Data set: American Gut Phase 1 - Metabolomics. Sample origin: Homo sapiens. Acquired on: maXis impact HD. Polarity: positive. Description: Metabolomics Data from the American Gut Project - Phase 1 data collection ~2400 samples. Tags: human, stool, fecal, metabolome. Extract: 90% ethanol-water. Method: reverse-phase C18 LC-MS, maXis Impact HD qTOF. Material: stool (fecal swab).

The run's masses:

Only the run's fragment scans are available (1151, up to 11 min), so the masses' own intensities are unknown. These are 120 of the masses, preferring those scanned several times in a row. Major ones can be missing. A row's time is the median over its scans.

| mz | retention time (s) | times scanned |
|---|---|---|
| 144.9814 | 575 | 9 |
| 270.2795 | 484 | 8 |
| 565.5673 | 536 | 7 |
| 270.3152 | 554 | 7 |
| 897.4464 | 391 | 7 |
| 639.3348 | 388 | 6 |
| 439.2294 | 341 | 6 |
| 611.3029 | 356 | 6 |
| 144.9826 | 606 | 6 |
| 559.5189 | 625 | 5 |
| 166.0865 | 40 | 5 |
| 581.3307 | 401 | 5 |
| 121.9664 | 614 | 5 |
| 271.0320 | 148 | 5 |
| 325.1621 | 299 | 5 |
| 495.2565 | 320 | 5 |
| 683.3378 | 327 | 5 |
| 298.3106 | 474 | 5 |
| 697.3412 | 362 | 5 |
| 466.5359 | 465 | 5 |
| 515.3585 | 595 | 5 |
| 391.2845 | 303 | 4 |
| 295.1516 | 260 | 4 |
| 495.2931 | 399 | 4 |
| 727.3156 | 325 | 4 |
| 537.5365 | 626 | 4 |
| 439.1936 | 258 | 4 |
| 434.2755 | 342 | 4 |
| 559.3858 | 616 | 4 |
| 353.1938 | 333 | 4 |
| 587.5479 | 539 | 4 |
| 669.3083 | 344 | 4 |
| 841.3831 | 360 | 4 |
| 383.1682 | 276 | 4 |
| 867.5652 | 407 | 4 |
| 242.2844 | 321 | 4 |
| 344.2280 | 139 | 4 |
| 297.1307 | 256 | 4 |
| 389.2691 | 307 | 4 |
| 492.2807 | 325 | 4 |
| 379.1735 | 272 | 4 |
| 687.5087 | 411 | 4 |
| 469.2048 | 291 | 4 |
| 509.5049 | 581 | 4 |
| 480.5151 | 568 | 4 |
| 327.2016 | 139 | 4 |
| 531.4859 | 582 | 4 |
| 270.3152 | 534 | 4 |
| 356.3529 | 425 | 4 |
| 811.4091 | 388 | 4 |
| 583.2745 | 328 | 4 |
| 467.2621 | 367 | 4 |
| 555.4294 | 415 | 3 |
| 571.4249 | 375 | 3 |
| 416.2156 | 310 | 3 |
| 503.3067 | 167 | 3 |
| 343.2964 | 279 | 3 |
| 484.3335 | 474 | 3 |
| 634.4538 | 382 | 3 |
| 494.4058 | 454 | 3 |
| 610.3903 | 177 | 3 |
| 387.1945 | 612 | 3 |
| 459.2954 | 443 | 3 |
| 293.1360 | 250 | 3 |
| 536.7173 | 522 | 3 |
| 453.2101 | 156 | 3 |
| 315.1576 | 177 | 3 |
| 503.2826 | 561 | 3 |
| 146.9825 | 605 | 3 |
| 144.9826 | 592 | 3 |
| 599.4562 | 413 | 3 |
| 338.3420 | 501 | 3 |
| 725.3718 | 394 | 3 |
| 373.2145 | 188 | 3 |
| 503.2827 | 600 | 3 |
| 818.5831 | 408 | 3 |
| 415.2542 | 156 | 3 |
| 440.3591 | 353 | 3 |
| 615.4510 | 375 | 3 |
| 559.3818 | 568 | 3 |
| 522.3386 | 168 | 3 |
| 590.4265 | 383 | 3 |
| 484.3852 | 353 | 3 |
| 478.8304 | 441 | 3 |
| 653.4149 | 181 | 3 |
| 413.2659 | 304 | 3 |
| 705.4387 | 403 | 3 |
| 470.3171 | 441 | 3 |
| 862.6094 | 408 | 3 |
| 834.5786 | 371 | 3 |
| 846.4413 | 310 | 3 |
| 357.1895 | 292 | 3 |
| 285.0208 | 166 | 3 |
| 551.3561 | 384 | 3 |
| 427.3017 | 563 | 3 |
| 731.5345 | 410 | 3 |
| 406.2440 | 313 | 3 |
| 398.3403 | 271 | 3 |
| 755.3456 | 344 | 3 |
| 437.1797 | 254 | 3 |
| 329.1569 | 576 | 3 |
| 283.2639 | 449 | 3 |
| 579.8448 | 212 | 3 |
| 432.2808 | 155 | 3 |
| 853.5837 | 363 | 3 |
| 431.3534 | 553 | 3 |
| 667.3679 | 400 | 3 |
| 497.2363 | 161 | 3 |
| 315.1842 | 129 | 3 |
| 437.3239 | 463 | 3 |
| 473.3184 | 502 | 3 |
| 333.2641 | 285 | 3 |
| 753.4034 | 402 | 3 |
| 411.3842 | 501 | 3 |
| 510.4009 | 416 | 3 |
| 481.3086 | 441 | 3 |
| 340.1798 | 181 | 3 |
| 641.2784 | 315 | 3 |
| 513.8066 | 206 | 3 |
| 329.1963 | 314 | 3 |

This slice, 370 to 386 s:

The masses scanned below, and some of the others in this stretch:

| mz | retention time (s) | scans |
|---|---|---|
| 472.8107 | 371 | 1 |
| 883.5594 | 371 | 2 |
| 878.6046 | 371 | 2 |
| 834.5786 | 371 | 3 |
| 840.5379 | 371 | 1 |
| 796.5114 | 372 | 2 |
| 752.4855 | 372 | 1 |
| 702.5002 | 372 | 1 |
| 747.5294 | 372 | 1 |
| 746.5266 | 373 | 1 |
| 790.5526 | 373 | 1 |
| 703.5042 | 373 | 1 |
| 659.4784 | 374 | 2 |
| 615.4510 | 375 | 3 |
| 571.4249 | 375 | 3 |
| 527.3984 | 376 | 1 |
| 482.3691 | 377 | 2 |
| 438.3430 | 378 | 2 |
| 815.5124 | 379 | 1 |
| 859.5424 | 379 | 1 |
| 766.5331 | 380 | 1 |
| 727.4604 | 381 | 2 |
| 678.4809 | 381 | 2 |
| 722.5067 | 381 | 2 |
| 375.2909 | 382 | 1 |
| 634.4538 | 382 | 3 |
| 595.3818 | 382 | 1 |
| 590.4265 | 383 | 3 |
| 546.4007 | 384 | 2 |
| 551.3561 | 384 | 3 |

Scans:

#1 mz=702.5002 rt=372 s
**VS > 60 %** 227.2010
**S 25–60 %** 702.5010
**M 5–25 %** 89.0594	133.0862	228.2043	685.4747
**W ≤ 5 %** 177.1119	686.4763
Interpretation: [M+NH4]+ of C34H68O13; probably CCCCCCCCCCCC(=O)OCCOCCOCCOCCOCCOCCOCCOCCOCCOCCOCCO or a near isomer. Class: Fatty Acyls.

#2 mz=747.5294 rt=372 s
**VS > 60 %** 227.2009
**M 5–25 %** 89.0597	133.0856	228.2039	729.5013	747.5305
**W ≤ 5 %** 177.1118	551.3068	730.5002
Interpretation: [M+NH4]+ of C36H72O14; a weak lead is CCCCCCCCCCCC(=O)OCCOCCOCCOCCOCCOCCOCCOCCOCCOCCOCCOCCO or something close to it. Class: Fatty Acyls. The selected precursor is its M+1 isotope peak.

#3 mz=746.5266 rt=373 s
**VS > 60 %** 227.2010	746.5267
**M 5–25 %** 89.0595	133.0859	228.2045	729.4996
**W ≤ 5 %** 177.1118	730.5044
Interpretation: [M+NH4]+ of C36H72O14; probably CCCCCCCCCCCC(=O)OCCOCCOCCOCCOCCOCCOCCOCCOCCOCCOCCOCCO or a near isomer. Class: Fatty Acyls.

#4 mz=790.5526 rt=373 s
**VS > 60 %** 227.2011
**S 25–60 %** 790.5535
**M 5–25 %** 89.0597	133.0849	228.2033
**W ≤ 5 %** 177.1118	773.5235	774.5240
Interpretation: [M+NH4]+ of C38H76O15; probably CCCCCCCCCCCC(=O)OCCOCCOCCOCCOCCOCCOCCOCCOCCOCCOCCOCCOCCO or a near isomer. Class: Fatty Acyls.

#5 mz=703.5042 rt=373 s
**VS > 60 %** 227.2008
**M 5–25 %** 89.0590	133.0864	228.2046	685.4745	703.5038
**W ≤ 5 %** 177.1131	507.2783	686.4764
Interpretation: Likely formula C34H68O13 ([M+NH4]+, ion C34H72NO13+). The selected precursor is its M+1 isotope peak.

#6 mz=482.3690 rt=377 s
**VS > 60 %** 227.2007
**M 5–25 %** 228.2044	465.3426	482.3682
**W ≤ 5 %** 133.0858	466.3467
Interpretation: Precursor loses NH3 to 465.3426. [M+NH4]+ of C24H48O8; probably CCCCCCCCCCCC(=O)OCCOCCOCCOCCOCCOCCO or a near isomer. Class: Fatty Acyls.

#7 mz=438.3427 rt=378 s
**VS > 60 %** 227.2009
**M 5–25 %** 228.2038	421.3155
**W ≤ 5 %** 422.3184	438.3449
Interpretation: Precursor loses NH3 to 421.3155. [M+NH4]+ of C22H44O7; probably CCCCCCCCCCCC(=O)OCCOCCOCCOCCOCCO or a near isomer. Class: Fatty Acyls.

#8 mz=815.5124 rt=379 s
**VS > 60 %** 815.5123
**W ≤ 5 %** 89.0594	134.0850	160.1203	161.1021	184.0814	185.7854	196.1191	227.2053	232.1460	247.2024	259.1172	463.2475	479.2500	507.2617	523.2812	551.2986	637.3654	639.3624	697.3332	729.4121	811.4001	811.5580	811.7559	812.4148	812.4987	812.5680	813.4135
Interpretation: Best ion formula, uncertain: C41H76NaO14+. This ion alone may not settle the call.

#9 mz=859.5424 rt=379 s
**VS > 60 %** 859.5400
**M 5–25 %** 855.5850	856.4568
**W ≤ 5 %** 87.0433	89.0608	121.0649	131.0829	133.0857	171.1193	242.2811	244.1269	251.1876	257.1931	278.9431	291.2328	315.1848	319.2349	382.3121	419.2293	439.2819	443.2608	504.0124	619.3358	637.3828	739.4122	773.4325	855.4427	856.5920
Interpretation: Best ion formula, uncertain: C43H80NaO15+. This scan alone may not settle the call.

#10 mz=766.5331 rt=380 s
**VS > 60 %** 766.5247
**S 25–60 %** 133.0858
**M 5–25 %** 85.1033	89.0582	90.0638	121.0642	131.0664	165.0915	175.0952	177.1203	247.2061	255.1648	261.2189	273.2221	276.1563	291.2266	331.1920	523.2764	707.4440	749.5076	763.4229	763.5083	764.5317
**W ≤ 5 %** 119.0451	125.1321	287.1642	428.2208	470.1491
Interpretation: Precursor loses NH3 to 749.5076. Best ion formula, uncertain: C39H76NO13+.

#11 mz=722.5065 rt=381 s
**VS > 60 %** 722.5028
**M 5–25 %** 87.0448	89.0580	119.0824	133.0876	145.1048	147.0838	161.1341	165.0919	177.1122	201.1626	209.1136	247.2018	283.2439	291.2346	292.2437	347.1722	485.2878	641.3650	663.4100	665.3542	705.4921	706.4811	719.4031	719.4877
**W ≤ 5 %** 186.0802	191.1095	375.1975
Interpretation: Composition C37H72NO12+; not identified further. This scan alone may not settle the call.

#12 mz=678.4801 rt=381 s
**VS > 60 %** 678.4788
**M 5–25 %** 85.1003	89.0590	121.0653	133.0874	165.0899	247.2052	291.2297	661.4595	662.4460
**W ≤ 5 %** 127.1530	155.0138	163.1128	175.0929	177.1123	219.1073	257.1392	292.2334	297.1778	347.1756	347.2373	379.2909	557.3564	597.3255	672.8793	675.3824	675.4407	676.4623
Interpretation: Best ion formula, uncertain: C35H68NO11+.

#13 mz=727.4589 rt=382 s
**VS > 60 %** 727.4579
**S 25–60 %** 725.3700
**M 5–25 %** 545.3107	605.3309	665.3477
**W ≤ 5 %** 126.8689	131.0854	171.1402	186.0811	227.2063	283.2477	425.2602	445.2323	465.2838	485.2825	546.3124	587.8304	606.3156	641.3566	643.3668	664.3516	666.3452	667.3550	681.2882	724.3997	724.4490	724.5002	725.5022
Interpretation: Best ion formula, uncertain: C37H68NaO12+. This ion alone may not settle the call.

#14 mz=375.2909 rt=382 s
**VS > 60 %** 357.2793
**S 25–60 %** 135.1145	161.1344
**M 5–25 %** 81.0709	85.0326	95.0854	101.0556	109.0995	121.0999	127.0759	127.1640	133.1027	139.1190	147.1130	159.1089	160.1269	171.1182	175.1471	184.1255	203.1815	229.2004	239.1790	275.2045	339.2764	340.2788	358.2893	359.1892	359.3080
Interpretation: Precursor loses H2O to 357.2793. Composition C24H39O3+; not identified further.

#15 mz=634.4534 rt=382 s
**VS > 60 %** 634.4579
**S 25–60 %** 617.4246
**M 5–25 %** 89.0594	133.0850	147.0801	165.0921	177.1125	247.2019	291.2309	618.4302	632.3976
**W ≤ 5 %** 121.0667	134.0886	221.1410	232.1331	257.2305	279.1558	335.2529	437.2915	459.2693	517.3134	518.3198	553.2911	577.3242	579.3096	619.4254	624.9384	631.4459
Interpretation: Precursor loses NH3 to 617.4246. Low-mass fragments fit 89.0594 C4H9O2+. No formula scored well. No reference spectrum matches.

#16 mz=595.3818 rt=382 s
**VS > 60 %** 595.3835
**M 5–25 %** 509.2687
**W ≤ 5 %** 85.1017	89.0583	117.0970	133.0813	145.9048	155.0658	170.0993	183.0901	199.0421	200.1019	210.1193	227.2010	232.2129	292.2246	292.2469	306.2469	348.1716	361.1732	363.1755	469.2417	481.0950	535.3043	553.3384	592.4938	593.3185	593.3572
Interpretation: Best ion formula, uncertain: C31H56NaO9+. This scan alone may not settle the call.

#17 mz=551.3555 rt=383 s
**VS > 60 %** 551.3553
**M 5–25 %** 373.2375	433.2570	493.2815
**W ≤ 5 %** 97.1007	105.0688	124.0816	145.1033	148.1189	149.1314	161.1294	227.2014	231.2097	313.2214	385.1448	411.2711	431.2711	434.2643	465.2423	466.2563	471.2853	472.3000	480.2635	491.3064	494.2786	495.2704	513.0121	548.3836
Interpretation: Best ion formula, uncertain: C31H51O8+. This scan alone may not settle the call.

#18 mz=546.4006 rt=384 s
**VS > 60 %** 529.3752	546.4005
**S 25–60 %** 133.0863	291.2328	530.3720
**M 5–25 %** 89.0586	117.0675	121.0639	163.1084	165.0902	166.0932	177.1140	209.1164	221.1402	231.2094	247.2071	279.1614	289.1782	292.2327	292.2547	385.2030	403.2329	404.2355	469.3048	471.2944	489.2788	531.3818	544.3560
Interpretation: Precursor loses NH3 to 529.3752. Best ion formula, uncertain: C29H56NO8+.

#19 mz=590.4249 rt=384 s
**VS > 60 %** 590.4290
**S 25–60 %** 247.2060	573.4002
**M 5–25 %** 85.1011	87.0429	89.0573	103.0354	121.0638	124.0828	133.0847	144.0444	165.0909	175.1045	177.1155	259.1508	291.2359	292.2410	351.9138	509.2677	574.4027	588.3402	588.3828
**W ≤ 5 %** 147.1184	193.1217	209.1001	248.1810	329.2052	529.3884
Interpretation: Best ion formula, uncertain: C31H60NO9+.

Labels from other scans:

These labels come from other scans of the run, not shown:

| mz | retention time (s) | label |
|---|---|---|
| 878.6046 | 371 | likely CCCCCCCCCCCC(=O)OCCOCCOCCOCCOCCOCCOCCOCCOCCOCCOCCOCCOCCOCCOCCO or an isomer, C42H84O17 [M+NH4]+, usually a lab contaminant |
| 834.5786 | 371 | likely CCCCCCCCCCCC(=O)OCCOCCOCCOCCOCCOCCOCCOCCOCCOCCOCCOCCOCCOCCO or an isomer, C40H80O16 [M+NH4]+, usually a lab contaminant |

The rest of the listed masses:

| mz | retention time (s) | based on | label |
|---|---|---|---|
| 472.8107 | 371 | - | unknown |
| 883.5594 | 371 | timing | probably [M+Na]+ of the molecule that gives 878.6046 (C42H84O17), usually a lab contaminant |
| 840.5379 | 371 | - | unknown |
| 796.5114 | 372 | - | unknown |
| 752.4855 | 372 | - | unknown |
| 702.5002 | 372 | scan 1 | likely CCCCCCCCCCCC(=O)OCCOCCOCCOCCOCCOCCOCCOCCOCCOCCOCCO or an isomer, C34H68O13 [M+NH4]+, usually a lab contaminant |
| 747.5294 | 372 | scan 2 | perhaps an isotope peak of C36H76NO14+, in a PEG-type series, so probably a contaminant |
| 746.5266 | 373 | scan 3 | likely CCCCCCCCCCCC(=O)OCCOCCOCCOCCOCCOCCOCCOCCOCCOCCOCCOCCO or an isomer, C36H72O14 [M+NH4]+, usually a lab contaminant |
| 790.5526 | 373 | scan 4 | likely CCCCCCCCCCCC(=O)OCCOCCOCCOCCOCCOCCOCCOCCOCCOCCOCCOCCOCCO or an isomer, C38H76O15 [M+NH4]+, usually a lab contaminant |
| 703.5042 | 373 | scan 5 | perhaps an isotope peak of C34H72NO13+, in a PEG-type series, so probably a contaminant |
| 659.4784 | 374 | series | likely an ethoxylated polymer, one of a series with steps of C2H4O |
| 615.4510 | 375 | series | likely an ethoxylated polymer, one of a series with steps of C2H4O |
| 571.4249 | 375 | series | likely an ethoxylated polymer, one of a series with steps of C2H4O |
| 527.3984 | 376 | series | likely an ethoxylated polymer, one of a series with steps of C2H4O |
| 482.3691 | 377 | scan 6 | likely CCCCCCCCCCCC(=O)OCCOCCOCCOCCOCCOCCO or an isomer, C24H48O8 [M+NH4]+, usually a lab contaminant |
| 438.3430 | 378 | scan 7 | likely CCCCCCCCCCCC(=O)OCCOCCOCCOCCOCCO or an isomer, C22H44O7 [M+NH4]+, usually a lab contaminant |
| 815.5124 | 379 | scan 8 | tentatively C41H76NaO14+ |
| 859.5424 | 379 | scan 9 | tentatively C43H80NaO15+ |
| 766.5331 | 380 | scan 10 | tentatively C39H76NO13+, in a PEG-type series, so probably a contaminant |
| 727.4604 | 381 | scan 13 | tentatively C37H68NaO12+ |
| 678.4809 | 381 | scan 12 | tentatively C35H68NO11+, in a PEG-type series, so probably a contaminant |
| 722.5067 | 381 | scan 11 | probably C37H72NO12+, in a PEG-type series, so probably a contaminant |
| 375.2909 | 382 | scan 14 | probably C24H39O3+ |
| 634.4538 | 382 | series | likely an ethoxylated polymer, one of a series with steps of C2H4O |
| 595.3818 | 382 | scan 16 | tentatively C31H56NaO9+ |
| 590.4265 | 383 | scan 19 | tentatively C31H60NO9+, in a PEG-type series, so probably a contaminant |
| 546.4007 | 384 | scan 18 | tentatively C29H56NO8+, in a PEG-type series, so probably a contaminant |
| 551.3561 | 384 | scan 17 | tentatively C31H51O8+ |

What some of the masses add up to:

- At 371 s, 2 masses probably come from one molecule, likely CCCCCCCCCCCC(=O)OCCOCCOCCOCCOCCOCCOCCOCCOCCOCCOCCOCCOCCOCCOCCO or an isomer (C42H84O17), usually a lab contaminant: 878.6046 [M+NH4]+ and 883.5594 [M+Na]+.